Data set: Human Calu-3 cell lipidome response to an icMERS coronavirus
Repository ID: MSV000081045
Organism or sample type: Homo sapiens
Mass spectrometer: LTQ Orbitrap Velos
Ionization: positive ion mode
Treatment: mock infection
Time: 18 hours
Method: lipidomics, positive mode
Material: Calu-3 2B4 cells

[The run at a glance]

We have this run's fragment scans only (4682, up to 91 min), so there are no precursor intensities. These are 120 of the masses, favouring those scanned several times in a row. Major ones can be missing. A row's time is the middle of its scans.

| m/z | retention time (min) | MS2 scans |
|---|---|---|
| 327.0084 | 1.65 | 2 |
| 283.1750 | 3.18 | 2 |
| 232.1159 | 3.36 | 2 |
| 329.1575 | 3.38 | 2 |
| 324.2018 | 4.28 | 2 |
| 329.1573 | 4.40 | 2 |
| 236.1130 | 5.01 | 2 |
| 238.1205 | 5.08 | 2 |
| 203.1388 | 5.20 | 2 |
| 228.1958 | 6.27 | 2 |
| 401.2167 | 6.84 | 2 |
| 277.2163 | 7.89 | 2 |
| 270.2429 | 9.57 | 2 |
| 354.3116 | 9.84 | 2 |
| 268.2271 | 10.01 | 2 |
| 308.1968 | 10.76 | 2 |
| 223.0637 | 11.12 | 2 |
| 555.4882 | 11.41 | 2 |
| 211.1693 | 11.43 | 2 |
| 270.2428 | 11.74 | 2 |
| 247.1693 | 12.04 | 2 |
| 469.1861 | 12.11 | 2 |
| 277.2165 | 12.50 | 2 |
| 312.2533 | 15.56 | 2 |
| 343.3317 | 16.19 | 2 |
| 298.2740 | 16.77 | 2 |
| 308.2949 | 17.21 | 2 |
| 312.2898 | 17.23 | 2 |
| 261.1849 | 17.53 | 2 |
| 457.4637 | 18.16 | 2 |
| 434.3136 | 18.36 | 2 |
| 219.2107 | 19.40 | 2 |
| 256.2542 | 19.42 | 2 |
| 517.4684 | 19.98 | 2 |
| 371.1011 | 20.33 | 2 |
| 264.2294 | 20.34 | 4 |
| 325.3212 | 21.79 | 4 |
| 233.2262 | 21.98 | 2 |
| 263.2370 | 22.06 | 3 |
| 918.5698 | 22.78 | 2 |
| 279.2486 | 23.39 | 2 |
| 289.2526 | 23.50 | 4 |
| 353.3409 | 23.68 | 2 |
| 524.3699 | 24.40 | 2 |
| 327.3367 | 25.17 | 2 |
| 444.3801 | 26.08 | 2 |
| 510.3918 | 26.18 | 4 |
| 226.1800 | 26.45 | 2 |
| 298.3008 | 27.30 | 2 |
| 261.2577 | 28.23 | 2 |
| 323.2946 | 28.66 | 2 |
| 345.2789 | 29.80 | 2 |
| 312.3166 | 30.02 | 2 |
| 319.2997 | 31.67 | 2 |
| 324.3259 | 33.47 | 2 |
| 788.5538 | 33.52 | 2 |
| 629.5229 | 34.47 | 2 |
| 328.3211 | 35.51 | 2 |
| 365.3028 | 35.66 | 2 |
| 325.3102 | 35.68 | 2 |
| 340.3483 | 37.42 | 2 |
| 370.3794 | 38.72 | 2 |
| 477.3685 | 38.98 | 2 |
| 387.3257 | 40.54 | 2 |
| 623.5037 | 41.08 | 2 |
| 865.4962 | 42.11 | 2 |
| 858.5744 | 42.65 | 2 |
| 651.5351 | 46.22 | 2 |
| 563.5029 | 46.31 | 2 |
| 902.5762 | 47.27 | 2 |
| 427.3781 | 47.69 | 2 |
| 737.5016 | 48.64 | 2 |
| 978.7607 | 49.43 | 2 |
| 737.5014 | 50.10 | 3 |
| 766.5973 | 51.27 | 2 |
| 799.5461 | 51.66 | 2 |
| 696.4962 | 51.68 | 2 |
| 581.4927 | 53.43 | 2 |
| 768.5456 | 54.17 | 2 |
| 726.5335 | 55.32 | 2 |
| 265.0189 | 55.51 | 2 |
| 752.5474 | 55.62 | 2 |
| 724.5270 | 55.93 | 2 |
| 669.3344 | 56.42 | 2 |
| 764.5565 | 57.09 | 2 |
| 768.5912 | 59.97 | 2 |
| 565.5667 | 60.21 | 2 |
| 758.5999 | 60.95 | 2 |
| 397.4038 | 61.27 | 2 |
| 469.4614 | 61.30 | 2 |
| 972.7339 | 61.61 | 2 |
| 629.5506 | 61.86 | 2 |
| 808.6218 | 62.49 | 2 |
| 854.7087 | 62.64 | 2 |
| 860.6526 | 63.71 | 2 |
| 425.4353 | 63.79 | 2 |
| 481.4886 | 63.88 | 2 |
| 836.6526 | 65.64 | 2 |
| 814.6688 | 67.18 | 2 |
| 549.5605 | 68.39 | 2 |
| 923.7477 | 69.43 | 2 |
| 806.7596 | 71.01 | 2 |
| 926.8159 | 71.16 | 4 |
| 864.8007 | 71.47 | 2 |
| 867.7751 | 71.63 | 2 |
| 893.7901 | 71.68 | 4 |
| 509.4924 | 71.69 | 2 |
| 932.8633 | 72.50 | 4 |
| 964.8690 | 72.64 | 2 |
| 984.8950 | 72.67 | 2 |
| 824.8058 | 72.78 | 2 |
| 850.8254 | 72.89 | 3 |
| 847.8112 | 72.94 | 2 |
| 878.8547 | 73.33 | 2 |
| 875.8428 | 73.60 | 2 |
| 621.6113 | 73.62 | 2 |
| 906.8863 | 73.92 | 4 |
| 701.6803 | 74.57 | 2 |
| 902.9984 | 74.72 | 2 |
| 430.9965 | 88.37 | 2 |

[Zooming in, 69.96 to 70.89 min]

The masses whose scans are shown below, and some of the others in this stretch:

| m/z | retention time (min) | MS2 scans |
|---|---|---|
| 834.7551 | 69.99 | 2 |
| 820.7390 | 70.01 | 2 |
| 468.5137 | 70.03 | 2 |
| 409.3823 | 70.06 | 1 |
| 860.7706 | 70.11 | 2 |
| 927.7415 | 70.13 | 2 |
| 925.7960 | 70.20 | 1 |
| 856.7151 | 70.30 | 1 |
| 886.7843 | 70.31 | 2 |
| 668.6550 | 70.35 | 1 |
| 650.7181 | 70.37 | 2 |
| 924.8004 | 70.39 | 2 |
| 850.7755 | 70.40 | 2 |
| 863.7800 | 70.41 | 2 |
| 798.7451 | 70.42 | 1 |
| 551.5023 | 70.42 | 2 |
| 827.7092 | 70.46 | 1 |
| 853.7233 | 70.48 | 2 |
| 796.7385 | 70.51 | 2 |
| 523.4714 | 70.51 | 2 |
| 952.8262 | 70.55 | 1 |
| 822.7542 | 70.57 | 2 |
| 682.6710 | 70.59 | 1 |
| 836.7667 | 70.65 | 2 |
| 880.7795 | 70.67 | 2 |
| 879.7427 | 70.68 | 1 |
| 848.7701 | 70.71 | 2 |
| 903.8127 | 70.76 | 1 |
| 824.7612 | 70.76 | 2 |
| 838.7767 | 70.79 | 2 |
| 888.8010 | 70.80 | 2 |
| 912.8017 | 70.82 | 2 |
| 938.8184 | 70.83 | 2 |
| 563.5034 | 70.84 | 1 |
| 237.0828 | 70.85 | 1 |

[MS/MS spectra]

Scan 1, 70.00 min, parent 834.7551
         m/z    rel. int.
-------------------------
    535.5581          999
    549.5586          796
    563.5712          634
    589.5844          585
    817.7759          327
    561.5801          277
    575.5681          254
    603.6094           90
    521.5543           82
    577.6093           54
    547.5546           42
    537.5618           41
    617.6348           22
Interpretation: Ion formula C52H100NO6+; adduct and structure open. This scan alone may not settle the call.

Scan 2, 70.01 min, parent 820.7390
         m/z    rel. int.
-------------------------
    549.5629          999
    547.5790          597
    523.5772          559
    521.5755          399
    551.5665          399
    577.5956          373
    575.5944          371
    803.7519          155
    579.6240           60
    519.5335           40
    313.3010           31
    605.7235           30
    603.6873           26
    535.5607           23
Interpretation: Ion formula probably C51H98NO6+.

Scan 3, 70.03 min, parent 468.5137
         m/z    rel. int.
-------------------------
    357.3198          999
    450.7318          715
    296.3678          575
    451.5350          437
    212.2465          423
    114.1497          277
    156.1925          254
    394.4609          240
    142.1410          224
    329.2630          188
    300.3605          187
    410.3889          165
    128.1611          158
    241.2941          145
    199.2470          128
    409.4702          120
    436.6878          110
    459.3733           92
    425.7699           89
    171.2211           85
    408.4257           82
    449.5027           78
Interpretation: Ion formula C31H66NO+; adduct and structure open. This scan alone may not settle the call. Some main peaks are unassigned, so the spectrum may be mixed.

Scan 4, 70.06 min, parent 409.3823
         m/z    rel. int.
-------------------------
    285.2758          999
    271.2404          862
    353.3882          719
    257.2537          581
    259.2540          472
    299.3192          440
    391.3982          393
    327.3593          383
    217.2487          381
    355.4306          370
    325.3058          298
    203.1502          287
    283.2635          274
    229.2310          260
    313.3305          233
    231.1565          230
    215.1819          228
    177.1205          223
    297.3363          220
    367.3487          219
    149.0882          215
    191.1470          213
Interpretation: Ion formula C30H49+; adduct and structure open. This scan alone may not settle the call. Some main peaks are unassigned, so the spectrum may be mixed.

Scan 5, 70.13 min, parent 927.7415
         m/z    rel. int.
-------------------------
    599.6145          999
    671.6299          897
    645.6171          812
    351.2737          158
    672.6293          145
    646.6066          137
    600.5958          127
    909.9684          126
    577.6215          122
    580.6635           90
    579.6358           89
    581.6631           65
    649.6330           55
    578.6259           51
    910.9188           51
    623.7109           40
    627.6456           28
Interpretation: Ion formula probably C59H100NaO6+.
Peaks: 351.2737: C18H39O6+ | 599.6145: C42H79O+ | 646.6066: C46H78O+• | 671.6299: C43H84NaO3+

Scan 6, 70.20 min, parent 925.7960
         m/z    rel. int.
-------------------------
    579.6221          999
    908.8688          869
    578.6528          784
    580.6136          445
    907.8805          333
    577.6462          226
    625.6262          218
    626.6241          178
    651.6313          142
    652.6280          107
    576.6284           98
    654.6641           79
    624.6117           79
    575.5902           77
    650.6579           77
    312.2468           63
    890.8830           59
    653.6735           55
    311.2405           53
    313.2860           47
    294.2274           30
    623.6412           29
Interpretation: Ion formula probably C58H105N2O6+. This ion alone may not settle the call.

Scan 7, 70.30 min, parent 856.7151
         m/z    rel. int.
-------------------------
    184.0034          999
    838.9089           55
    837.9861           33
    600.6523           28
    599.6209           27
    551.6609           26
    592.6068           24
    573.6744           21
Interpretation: Ion formula probably C50H99NO7P+. This scan alone may not settle the call.

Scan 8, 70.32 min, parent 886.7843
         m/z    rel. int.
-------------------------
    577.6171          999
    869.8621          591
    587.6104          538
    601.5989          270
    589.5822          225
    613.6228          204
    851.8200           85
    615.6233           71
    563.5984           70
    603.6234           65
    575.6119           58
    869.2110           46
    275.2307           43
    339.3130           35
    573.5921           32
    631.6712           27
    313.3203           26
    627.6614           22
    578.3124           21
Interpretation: Ion formula probably C56H104NO6+.

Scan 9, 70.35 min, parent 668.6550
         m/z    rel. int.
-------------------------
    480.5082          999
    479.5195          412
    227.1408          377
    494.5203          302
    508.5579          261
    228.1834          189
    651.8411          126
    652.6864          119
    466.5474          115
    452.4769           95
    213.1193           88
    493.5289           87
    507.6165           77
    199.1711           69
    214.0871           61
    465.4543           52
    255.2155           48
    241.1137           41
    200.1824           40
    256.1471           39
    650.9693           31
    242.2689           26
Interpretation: Ion formula probably C42H86NO4+.

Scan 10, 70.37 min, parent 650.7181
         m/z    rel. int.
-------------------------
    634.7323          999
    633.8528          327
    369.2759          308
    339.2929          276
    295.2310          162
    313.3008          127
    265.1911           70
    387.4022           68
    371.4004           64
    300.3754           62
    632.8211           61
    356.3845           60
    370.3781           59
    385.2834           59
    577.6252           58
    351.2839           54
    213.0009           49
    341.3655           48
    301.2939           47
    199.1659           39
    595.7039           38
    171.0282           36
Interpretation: Likely inorganic or metal-containing ion. This scan alone may not settle the call. (p = 0.78)

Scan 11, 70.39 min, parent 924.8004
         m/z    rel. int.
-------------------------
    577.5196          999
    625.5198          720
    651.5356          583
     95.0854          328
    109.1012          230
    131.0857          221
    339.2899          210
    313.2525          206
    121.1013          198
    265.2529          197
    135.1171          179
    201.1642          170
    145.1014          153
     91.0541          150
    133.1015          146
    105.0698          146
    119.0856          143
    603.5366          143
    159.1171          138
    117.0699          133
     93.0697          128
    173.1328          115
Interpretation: Level 3: TG 56:6 | C59H102O6 | [M+NH4]+.
Peaks: 91.0541: C7H7+ | 93.0697: C7H9+ | 95.0854: C7H11+ | 105.0698: C8H9+ | 109.1012: C8H13+ | 117.0699: C9H9+ | 119.0856: C9H11+ | 121.1013: C9H13+ | 131.0857: C10H11+ | 133.1015: C10H13+ | 135.1171: C10H15+ | 145.1014: C11H13+ | 159.1171: C12H15+ | 173.1328: C13H17+ | 201.1642: C15H21+ | 265.2529: C18H33O+ | 313.2525: C22H33O+ | 339.2899: C21H39O3+ | 577.5196: C37H69O4+ | 603.5366: C39H71O4+ | 625.5198: C41H69O4+ | 651.5356: C43H71O4+

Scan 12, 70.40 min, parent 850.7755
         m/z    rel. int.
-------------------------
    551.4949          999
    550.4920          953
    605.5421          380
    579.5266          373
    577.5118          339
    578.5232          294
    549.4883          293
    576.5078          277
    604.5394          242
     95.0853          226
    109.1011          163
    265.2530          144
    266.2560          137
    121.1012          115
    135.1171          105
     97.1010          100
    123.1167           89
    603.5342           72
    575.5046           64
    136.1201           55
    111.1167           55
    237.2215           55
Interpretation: Ion formula probably C53H102NO6+. The selected precursor is its M+2 isotope peak.

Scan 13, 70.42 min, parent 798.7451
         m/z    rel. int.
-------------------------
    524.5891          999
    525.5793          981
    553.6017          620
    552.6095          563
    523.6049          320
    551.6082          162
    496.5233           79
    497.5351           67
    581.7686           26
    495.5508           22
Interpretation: Ion formula probably C49H98NO6+. The selected precursor is its M+2 isotope peak.

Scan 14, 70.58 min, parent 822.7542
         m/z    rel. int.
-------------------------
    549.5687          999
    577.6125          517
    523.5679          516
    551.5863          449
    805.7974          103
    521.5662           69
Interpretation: Ion formula probably C51H100NO6+. This scan alone may not settle the call.

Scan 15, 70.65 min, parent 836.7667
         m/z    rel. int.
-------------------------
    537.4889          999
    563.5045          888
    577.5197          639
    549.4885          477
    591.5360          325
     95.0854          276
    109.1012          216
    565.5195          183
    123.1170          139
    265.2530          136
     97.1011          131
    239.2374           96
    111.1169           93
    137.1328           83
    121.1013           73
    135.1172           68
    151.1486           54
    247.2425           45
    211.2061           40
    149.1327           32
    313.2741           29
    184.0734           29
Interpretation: [M+NH4]+ of TG 49:1, C52H98O6 (rule-based lipid annotation).
Peaks: 95.0854: C7H11+ | 97.1011: C7H13+ | 109.1012: C8H13+ | 111.1169: C8H15+ | 121.1013: C9H13+ | 123.1170: C9H15+ | 135.1172: C10H15+ | 137.1328: C10H17+ | 151.1486: C11H19+ | 211.2061: C14H27O+ | 239.2374: C16H31O+ | 247.2425: C18H31+ | 265.2530: C18H33O+ | 537.4889: C34H65O4+ | 549.4885: C35H65O4+ | 563.5045: C36H67O4+ | 565.5195: C36H69O4+ | 577.5197: C37H69O4+ | 591.5360: C38H71O4+

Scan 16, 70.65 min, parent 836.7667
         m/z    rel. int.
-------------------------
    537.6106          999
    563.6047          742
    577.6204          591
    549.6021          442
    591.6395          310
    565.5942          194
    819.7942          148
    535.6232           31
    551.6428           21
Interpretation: Ion formula C52H102NO6+; adduct and structure open. This scan alone may not settle the call.

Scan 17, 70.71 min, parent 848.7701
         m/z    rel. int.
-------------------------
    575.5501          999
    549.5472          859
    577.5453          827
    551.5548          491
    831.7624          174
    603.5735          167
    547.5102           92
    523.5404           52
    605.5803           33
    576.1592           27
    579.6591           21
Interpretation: Ion formula C53H102NO6+; adduct and structure open. (p = 0.98). Likely class: Glycerolipids. This scan alone may not settle the call.
Peaks: 547.5102: C36H67O3+ | 603.5735: C40H75O3+

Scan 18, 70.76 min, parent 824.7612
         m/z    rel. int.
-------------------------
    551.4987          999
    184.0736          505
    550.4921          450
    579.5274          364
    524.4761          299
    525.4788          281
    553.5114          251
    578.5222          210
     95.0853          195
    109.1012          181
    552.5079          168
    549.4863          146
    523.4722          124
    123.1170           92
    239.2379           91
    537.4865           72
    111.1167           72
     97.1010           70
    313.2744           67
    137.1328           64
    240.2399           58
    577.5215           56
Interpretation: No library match. No confident formula. Fragments with one fitting formula: 137.1328 C10H17+, 123.1170 C9H15+, 111.1167 C8H15+, 109.1012 C8H13+, 97.1010 C7H13+, 95.0853 C7H11+.

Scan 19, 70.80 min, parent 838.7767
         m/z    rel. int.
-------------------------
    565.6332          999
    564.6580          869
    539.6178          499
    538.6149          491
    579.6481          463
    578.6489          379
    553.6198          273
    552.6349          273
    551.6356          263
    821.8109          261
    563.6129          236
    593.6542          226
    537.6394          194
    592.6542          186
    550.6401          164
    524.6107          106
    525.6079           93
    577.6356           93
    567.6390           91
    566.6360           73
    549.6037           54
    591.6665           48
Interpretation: Ion formula probably C52H102NO6+. The selected precursor is its M+2 isotope peak.

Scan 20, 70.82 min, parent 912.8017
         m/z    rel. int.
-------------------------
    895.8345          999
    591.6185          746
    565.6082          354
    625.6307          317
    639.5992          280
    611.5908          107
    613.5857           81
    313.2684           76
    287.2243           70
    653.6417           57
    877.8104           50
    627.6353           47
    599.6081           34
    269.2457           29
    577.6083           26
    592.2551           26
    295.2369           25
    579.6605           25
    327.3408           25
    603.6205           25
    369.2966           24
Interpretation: Ion formula probably C58H106NO6+.

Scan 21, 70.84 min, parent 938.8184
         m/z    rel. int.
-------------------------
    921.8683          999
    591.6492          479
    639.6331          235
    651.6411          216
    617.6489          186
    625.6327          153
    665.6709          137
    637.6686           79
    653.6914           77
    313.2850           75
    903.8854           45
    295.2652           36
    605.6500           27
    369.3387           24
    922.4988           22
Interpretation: Ion formula probably C60H108NO6+.

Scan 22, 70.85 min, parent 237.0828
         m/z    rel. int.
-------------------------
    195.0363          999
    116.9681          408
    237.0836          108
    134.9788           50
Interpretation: Likely inorganic or metal-containing ion. (p = 0.93)

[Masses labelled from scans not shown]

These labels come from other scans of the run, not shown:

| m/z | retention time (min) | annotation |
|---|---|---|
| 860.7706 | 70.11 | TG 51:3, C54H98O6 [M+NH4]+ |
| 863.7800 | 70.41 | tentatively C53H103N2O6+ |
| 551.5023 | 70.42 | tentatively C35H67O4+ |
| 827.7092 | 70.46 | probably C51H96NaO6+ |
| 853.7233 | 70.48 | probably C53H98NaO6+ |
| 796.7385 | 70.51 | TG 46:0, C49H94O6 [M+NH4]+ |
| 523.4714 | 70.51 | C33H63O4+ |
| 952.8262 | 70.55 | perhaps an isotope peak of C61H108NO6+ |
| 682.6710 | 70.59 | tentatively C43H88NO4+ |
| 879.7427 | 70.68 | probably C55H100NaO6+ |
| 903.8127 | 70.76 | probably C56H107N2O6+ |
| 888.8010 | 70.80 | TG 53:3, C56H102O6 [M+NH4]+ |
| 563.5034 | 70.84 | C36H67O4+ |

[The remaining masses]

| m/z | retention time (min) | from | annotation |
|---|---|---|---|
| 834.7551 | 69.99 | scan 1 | probably C52H100NO6+ |
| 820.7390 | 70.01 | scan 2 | tentatively C51H98NO6+ |
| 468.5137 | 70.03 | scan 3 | probably C31H66NO+ (the spectrum may be mixed) |
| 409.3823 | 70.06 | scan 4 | probably C30H49+ (the spectrum may be mixed) |
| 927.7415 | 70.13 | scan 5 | tentatively C59H100NaO6+ |
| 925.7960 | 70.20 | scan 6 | tentatively C58H105N2O6+ |
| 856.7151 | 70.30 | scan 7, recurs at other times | tentatively C50H99NO7P+ (perhaps background, or a peak's tail) |
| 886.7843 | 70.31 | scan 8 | tentatively C56H104NO6+ |
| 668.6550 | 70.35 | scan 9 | tentatively C42H86NO4+ |
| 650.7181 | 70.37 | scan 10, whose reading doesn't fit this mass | no label |
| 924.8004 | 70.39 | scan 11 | TG 56:6, C59H102O6 [M+NH4]+ |
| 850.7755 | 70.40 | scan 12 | perhaps an isotope peak of C53H102NO6+ |
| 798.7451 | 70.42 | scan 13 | perhaps an isotope peak of C49H98NO6+ |
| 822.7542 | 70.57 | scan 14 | tentatively C51H100NO6+ |
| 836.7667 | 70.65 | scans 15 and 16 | TG 49:1, C52H98O6 [M+NH4]+ |
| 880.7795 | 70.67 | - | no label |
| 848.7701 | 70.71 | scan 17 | probably C53H102NO6+ |
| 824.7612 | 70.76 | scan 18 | no label |
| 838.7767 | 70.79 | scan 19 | perhaps an isotope peak of C52H102NO6+ |
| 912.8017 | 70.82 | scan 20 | tentatively C58H106NO6+ |
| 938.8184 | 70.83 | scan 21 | tentatively C60H108NO6+ |
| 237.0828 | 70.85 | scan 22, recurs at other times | probably an inorganic or metal-containing ion (perhaps background, or a peak's tail) |